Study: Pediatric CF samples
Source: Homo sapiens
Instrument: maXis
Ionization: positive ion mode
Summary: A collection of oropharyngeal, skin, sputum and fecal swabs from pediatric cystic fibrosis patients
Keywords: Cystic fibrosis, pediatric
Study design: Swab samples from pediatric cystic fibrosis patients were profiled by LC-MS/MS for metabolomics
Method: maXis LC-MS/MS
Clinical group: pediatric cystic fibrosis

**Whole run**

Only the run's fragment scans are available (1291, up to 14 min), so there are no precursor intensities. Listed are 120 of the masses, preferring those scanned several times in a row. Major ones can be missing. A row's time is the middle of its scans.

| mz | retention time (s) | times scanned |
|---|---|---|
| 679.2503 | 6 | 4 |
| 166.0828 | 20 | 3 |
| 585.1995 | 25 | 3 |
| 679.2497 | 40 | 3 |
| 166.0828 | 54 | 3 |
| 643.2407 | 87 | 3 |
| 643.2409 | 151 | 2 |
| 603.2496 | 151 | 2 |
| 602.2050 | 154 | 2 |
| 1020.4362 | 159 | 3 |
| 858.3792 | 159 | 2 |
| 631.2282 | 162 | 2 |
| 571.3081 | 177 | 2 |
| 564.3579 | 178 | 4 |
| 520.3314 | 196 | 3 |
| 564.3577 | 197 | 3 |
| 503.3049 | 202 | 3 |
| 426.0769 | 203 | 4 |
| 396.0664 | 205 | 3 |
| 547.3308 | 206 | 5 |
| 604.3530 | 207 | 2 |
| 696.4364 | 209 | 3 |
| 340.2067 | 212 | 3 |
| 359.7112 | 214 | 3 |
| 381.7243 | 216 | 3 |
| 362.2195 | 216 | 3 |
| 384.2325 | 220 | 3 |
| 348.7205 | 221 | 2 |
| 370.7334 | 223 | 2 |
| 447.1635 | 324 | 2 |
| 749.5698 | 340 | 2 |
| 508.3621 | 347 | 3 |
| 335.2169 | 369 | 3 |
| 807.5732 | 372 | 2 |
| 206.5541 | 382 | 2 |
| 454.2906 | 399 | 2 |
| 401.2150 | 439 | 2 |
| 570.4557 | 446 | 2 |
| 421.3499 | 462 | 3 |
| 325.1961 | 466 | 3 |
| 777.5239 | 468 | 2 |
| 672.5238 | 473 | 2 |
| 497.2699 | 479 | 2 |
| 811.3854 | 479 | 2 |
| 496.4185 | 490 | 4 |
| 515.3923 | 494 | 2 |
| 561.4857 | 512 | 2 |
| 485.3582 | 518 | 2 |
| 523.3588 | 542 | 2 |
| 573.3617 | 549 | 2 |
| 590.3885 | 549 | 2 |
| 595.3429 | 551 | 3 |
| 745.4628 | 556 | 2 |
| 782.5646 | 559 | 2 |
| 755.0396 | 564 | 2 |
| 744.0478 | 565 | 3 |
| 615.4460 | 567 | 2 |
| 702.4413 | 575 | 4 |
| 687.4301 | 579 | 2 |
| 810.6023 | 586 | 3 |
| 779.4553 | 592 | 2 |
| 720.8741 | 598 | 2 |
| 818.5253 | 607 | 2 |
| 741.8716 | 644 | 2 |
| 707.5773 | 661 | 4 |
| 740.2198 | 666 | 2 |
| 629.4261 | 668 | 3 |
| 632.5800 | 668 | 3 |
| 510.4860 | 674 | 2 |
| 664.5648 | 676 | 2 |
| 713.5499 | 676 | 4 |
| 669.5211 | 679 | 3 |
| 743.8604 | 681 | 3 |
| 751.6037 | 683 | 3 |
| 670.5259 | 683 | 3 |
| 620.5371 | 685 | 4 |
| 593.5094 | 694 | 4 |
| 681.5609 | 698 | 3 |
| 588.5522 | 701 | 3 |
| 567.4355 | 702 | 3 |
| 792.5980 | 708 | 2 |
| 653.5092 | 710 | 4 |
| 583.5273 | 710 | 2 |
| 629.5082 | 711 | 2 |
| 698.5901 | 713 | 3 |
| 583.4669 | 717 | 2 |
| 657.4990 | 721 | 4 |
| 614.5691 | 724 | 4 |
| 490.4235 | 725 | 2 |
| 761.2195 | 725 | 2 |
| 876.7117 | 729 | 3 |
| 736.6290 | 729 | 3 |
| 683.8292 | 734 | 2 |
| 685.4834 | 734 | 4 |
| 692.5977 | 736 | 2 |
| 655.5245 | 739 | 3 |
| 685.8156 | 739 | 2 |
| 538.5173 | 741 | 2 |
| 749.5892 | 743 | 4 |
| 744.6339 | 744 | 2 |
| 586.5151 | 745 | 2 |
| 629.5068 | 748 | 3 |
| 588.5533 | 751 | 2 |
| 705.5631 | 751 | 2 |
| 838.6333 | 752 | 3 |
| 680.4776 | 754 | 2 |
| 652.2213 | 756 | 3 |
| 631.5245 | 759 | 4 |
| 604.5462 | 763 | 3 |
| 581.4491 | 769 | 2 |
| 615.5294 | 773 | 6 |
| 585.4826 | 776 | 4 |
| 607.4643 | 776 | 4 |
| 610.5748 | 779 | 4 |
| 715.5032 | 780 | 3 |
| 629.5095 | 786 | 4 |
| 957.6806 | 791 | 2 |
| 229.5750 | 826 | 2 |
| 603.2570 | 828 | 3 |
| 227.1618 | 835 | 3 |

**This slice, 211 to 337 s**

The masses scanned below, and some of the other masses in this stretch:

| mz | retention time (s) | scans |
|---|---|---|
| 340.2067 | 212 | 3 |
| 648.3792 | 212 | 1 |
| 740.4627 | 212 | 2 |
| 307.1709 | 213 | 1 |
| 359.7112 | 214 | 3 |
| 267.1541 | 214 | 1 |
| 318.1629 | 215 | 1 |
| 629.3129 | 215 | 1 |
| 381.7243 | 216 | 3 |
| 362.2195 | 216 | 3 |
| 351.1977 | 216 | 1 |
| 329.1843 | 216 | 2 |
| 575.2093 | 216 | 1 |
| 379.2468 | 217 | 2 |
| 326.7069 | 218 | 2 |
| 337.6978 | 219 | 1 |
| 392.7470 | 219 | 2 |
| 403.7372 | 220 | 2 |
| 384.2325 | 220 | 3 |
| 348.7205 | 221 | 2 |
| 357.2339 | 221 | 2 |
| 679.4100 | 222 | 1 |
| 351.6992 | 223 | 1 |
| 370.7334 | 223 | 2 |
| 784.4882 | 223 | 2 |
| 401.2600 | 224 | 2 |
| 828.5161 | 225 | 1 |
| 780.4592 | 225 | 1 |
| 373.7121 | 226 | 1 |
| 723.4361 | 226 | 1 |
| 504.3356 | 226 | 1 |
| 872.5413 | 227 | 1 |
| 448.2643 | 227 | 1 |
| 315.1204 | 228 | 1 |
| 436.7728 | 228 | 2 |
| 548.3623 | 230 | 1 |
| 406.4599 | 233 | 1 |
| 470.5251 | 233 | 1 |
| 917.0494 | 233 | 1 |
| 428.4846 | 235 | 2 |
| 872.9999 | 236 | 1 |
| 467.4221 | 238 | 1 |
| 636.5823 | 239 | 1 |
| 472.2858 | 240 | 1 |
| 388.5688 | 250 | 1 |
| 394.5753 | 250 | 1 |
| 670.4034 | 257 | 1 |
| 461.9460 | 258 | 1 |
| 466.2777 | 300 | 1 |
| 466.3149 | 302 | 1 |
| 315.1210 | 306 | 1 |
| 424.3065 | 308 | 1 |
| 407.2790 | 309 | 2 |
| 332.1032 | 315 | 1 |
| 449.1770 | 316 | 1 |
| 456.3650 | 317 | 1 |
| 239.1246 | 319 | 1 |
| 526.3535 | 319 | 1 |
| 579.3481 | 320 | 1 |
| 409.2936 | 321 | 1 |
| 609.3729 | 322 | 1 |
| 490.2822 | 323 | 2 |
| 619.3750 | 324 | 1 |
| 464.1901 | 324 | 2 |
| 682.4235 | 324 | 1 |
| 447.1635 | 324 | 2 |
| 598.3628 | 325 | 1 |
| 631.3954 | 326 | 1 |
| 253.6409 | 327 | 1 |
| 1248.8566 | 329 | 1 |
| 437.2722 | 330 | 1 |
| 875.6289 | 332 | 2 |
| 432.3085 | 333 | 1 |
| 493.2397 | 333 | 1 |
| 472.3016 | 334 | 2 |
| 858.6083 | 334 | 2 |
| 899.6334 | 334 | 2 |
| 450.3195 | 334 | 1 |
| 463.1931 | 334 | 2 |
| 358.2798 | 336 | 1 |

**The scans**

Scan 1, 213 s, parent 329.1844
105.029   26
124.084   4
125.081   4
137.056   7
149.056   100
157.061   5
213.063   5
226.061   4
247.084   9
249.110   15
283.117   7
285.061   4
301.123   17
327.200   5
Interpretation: Ion formula probably C19H25N2O3+. Some main peaks are unassigned, so the spectrum may be mixed.

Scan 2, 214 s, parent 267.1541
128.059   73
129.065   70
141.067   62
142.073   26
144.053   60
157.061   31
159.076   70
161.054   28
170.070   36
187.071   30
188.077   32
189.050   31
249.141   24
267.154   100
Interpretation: Formula: undetermined. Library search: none.

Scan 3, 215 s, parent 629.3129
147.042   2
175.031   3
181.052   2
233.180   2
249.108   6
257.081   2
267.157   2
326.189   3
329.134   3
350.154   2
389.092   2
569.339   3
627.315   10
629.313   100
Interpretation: Formula: undetermined. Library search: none.

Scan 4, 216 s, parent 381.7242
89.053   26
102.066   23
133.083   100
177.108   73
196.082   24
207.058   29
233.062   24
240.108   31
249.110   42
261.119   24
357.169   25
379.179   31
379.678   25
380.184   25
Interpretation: By mass alone: 102.066 C3H8N3O+. Formula: undetermined. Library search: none.

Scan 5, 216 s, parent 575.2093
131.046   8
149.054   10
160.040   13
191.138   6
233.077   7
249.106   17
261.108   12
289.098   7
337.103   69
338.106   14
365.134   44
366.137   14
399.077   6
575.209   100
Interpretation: Ion formula probably C27H36NaO12+. This scan alone may not settle the call.
Peak formulas, by exact mass: 131.046: C7H8NaO+; 233.077: C11H14NaO4+; 337.103: C18H18NaO5+; 365.134: C20H22NaO5+; 575.209: precursor

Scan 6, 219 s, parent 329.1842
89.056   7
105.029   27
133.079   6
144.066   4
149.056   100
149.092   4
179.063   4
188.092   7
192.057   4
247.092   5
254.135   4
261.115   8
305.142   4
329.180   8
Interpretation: Ion formula probably C19H25N2O3+. Some main peaks are unassigned, so the spectrum may be mixed.

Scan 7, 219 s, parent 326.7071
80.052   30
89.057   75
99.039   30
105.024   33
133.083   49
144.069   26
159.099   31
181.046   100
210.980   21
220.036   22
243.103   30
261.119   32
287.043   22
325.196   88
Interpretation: Formula: undetermined. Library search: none.

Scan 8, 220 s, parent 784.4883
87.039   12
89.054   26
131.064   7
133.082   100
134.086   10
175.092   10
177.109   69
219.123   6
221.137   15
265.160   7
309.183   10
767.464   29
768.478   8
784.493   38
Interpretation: Ion formula probably C34H74NO18+. This scan alone may not settle the call. Some main peaks are unassigned, so the spectrum may be mixed.

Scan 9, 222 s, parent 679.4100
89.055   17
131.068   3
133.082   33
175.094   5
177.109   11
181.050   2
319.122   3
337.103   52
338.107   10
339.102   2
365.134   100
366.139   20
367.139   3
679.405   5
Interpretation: Ion formula probably C30H63O16+. Another ion of the same compound would help confirm this.

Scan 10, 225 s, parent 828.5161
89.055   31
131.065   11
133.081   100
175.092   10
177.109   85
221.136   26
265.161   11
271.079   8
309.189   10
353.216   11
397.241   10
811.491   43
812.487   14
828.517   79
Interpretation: Ion formula probably C36H78NO19+. This scan alone may not settle the call. Some main peaks are unassigned, so the spectrum may be mixed.

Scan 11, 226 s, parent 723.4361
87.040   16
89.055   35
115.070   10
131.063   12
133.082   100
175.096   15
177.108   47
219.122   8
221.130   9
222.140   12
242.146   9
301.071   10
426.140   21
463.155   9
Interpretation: Ion formula probably C32H67O17+. Another ion of the same compound would help confirm this. Some main peaks are unassigned, so the spectrum may be mixed.

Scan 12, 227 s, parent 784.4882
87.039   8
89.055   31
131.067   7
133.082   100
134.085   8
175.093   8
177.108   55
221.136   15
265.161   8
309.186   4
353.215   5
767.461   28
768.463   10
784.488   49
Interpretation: Ion formula probably C34H74NO18+. This scan alone may not settle the call. Some main peaks are unassigned, so the spectrum may be mixed.

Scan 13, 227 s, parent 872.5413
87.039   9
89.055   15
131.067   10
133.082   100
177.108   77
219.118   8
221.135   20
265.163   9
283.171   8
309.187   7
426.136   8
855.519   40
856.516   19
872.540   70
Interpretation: Ion formula probably C38H82NO20+. This scan alone may not settle the call. Some main peaks are unassigned, so the spectrum may be mixed.

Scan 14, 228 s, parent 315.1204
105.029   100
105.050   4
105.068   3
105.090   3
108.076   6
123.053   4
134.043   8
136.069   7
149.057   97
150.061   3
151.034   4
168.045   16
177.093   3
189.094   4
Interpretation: Ion formula C18H19O5+; adduct and structure open. Some main peaks are unassigned, so the spectrum may be mixed.

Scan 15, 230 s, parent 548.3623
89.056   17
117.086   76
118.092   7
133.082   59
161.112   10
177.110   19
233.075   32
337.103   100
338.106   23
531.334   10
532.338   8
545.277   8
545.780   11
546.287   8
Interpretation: Ion formula probably C24H54NO12+. This spectrum alone may not be enough to confirm it. Some main peaks are unassigned, so the spectrum may be mixed.

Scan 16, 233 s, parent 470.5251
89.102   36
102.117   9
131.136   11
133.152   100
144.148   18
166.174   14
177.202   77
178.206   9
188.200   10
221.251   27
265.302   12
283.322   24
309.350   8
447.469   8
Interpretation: By mass alone: 144.148 C7H18N3+. Formula: undetermined. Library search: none.

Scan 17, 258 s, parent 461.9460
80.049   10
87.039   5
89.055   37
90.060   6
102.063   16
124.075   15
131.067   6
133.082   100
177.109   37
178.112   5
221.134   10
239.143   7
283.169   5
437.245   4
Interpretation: By mass alone: 124.075 C7H10NO+, 80.049 C5H6N+. Formula: undetermined. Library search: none.

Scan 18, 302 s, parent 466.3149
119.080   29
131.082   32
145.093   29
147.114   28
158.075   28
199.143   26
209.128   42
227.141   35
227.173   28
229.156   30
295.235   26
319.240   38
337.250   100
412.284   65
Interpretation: Ion formula C26H44NO6+; adduct and structure open. Some main peaks are unassigned, so the spectrum may be mixed.

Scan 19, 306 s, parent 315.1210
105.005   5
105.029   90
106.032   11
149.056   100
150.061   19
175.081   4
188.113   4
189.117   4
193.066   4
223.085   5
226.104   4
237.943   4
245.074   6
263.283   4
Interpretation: Ion formula C18H19O5+; adduct and structure open. Some main peaks are unassigned, so the spectrum may be mixed.

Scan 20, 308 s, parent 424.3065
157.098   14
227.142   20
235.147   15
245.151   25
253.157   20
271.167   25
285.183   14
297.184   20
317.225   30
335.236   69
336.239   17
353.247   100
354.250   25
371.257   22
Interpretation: [M+NH4]+ of C24H38O5; best candidate, uncertain: 7-Ketodeoxycholic acid, CC(CCC(=O)O)C1CCC2C3C(=O)CC4CC(O)CCC4(C)C3CC(O)C12C. Some main peaks are unassigned, so the spectrum may be mixed.

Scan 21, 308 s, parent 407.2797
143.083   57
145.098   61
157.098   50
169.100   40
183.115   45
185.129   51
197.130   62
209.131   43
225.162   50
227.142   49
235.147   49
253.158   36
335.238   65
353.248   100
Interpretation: Appears at about the same time as scan 20, and the two masses fit one molecule, C24H38O5, as [M+NH4]+ there and [M+H]+ here. [M+H]+ of C24H38O5; a weak lead is 7-Ketodeoxycholic acid, CC(CCC(=O)O)C1CCC2C3C(=O)CC4CC(O)CCC4(C)C3CC(O)C12C or something close to it. Some main peaks are unassigned, so the spectrum may be mixed.

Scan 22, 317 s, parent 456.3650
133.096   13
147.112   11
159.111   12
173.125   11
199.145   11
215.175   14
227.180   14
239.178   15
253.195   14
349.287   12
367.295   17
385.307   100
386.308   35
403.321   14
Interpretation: Likely CC(CCC(O)CCO)C1CCC2C3C(O)CC4CC(O)CCC4(C)C3CC(O)C12C or a close isomer (C26H46O5, [M+NH4]+).

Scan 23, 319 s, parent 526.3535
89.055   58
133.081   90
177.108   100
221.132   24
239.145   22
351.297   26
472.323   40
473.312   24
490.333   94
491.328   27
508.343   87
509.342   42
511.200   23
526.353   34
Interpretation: Mass differences fit H2O to 508.343, 2 H2O to 490.333, 3 H2O to 472.323. Formula: undetermined. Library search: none.

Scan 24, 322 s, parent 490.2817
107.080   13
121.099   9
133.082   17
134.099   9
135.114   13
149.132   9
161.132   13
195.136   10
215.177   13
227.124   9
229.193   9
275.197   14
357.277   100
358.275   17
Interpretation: Likely formula C24H40O7S ([M+NH4]+, ion C24H44NO7S+). Some main peaks are unassigned, so the spectrum may be mixed.

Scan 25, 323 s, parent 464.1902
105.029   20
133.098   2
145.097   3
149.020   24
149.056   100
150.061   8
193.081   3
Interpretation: Ion formula C23H30NO9+; adduct and structure open. This scan alone may not settle the call. Some main peaks are unassigned, so the spectrum may be mixed.

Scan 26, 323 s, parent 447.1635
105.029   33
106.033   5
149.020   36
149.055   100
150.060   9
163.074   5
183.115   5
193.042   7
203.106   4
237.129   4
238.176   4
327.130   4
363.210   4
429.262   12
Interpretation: Ion formula probably C23H27O9+. Another ion of the same compound would help confirm this. Some main peaks are unassigned, so the spectrum may be mixed.

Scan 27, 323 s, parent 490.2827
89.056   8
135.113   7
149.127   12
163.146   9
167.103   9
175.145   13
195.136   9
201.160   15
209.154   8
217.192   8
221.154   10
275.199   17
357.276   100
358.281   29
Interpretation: Likely formula C24H40O7S ([M+NH4]+, ion C24H44NO7S+). Some main peaks are unassigned, so the spectrum may be mixed.

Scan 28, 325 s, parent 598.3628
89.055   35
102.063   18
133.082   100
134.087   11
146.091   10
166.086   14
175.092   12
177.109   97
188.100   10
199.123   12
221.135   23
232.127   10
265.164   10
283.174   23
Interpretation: By mass alone: 166.086 C9H12NO2+. Formula: undetermined. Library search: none.

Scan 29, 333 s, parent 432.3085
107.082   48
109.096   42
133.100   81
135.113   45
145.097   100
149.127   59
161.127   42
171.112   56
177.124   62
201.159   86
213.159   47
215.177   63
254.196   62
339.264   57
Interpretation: Ion formula C26H42NO4+; adduct and structure open. Possibly formed in the source.

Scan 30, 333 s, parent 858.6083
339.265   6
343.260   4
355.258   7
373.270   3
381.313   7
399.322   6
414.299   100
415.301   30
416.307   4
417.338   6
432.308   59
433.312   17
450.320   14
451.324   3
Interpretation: Ion formula probably C50H84NO10+. Another ion of the same compound would help confirm this.
Peak formulas, by exact mass: 381.313: C27H41O+; 414.299: C26H40NO3+; 432.308: C26H42NO4+; 450.320: C26H44NO5+

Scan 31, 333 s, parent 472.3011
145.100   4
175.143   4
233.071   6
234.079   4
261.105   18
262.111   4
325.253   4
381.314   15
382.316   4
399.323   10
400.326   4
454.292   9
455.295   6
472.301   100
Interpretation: Ion formula C26H43NNaO5+; adduct and structure open. Another ion of the same compound would help confirm this.

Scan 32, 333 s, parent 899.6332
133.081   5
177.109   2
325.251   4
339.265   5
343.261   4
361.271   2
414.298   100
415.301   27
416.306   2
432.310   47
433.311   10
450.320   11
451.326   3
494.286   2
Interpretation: Ion formula C52H87N2O10+; adduct and structure open. Likely class: Steroids and steroid derivatives.
Peak formulas, by exact mass: 414.298: C26H40NO3+; 432.310: C26H42NO4+; 450.320: C26H44NO5+

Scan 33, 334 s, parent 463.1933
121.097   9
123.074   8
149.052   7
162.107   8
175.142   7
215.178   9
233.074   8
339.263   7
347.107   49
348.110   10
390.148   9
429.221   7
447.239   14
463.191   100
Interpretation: By mass alone: 121.097 C4H13N2O2+. Formula: undetermined. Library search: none.

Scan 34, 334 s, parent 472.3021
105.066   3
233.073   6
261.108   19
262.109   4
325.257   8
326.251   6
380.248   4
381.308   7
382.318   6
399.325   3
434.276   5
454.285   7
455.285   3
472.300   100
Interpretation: Ion formula C26H43NNaO5+; adduct and structure open. Another ion of the same compound would help confirm this.

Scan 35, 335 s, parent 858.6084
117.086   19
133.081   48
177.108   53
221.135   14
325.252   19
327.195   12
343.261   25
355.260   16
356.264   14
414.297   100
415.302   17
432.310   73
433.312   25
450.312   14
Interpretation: Ion formula probably C50H84NO10+. Another ion of the same compound would help confirm this.
Peak formulas, by exact mass: 325.252: C23H33O+; 327.195: C21H27O3+; 343.261: C23H35O2+; 355.260: C24H35O2+; 432.310: C26H42NO4+; 450.312: C30H42O3+•

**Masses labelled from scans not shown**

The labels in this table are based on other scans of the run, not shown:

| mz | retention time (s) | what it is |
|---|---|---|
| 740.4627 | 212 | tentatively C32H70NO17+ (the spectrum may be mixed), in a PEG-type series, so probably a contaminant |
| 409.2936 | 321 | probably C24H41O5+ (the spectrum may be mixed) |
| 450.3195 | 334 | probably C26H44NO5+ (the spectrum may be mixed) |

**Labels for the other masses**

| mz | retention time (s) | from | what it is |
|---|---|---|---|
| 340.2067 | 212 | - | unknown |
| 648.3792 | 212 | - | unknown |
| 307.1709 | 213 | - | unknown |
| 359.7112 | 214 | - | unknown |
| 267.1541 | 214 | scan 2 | unknown |
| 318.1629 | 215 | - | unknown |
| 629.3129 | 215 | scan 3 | unknown |
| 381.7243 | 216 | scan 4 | unknown |
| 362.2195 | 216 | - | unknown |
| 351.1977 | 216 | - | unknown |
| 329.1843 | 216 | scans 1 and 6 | tentatively C19H25N2O3+ (the spectrum may be mixed) |
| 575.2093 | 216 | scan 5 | tentatively C27H36NaO12+ |
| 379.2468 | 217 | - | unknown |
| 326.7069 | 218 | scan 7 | unknown |
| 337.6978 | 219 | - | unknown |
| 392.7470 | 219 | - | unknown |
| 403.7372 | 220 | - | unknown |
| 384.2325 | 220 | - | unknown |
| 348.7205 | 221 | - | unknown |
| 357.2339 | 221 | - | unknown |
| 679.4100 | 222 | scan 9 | tentatively C30H63O16+ |
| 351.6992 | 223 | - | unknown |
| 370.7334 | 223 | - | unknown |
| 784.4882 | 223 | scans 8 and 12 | tentatively C34H74NO18+ (the spectrum may be mixed), in a PEG-type series, so probably a contaminant |
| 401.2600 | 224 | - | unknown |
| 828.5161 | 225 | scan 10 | tentatively C36H78NO19+ (the spectrum may be mixed), in a PEG-type series, so probably a contaminant |
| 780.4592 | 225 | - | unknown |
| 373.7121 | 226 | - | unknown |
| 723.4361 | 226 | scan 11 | tentatively C32H67O17+ (the spectrum may be mixed) |
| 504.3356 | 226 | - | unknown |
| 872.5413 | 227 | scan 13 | tentatively C38H82NO20+ (the spectrum may be mixed), in a PEG-type series, so probably a contaminant |
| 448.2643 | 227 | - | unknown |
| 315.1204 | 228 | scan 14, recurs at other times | probably C18H19O5+ (the spectrum may be mixed) (perhaps background, or a peak's tail) |
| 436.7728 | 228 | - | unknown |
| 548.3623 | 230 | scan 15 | tentatively C24H54NO12+ (the spectrum may be mixed) |
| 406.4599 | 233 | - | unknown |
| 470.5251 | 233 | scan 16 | unknown |
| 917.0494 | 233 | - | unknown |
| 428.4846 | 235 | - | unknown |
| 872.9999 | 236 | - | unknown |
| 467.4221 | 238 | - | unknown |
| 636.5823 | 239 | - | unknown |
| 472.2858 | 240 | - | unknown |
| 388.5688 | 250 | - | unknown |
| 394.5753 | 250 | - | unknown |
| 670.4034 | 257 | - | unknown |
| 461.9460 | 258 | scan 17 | unknown |
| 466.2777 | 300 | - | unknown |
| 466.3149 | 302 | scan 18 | probably C26H44NO6+ (the spectrum may be mixed) |
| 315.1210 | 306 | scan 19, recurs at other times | probably C18H19O5+ (the spectrum may be mixed) (perhaps background, or a peak's tail) |
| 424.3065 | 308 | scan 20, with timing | probably [M+NH4]+ of the molecule that gives 407.2790 (tentatively 7-Ketodeoxycholic acid or an isomer) |
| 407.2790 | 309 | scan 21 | tentatively 7-Ketodeoxycholic acid or an isomer, C24H38O5 [M+H]+ (the spectrum may be mixed) |
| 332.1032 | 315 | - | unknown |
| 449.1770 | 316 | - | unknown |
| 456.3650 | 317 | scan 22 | likely CC(CCC(O)CCO)C1CCC2C3C(O)CC4CC(O)CCC4(C)C3CC(O)C12C or an isomer, C26H46O5 [M+NH4]+ |
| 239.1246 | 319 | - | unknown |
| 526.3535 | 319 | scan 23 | unknown |
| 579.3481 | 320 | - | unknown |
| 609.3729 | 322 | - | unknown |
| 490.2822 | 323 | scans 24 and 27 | probably C24H40O7S [M+NH4]+ (the spectrum may be mixed) |
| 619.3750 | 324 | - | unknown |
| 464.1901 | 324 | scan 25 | probably C23H30NO9+ (the spectrum may be mixed) |
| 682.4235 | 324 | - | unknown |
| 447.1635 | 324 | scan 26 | tentatively C23H27O9+ (the spectrum may be mixed) |
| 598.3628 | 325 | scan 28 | unknown |
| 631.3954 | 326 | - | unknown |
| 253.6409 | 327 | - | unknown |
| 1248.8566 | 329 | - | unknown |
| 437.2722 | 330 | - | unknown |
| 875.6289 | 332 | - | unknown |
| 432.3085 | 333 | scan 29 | probably C26H42NO4+ |
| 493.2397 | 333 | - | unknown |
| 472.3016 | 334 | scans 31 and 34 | probably C26H43NNaO5+ |
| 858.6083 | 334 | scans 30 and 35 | tentatively C50H84NO10+ |
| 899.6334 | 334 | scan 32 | C52H87N2O10+ |
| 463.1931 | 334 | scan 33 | unknown |
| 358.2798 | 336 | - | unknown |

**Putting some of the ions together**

- At 309 s, 2 masses probably come from one molecule, tentatively 7-Ketodeoxycholic acid or an isomer (C24H38O5): 407.2790 [M+H]+ and 424.3065 [M+NH4]+.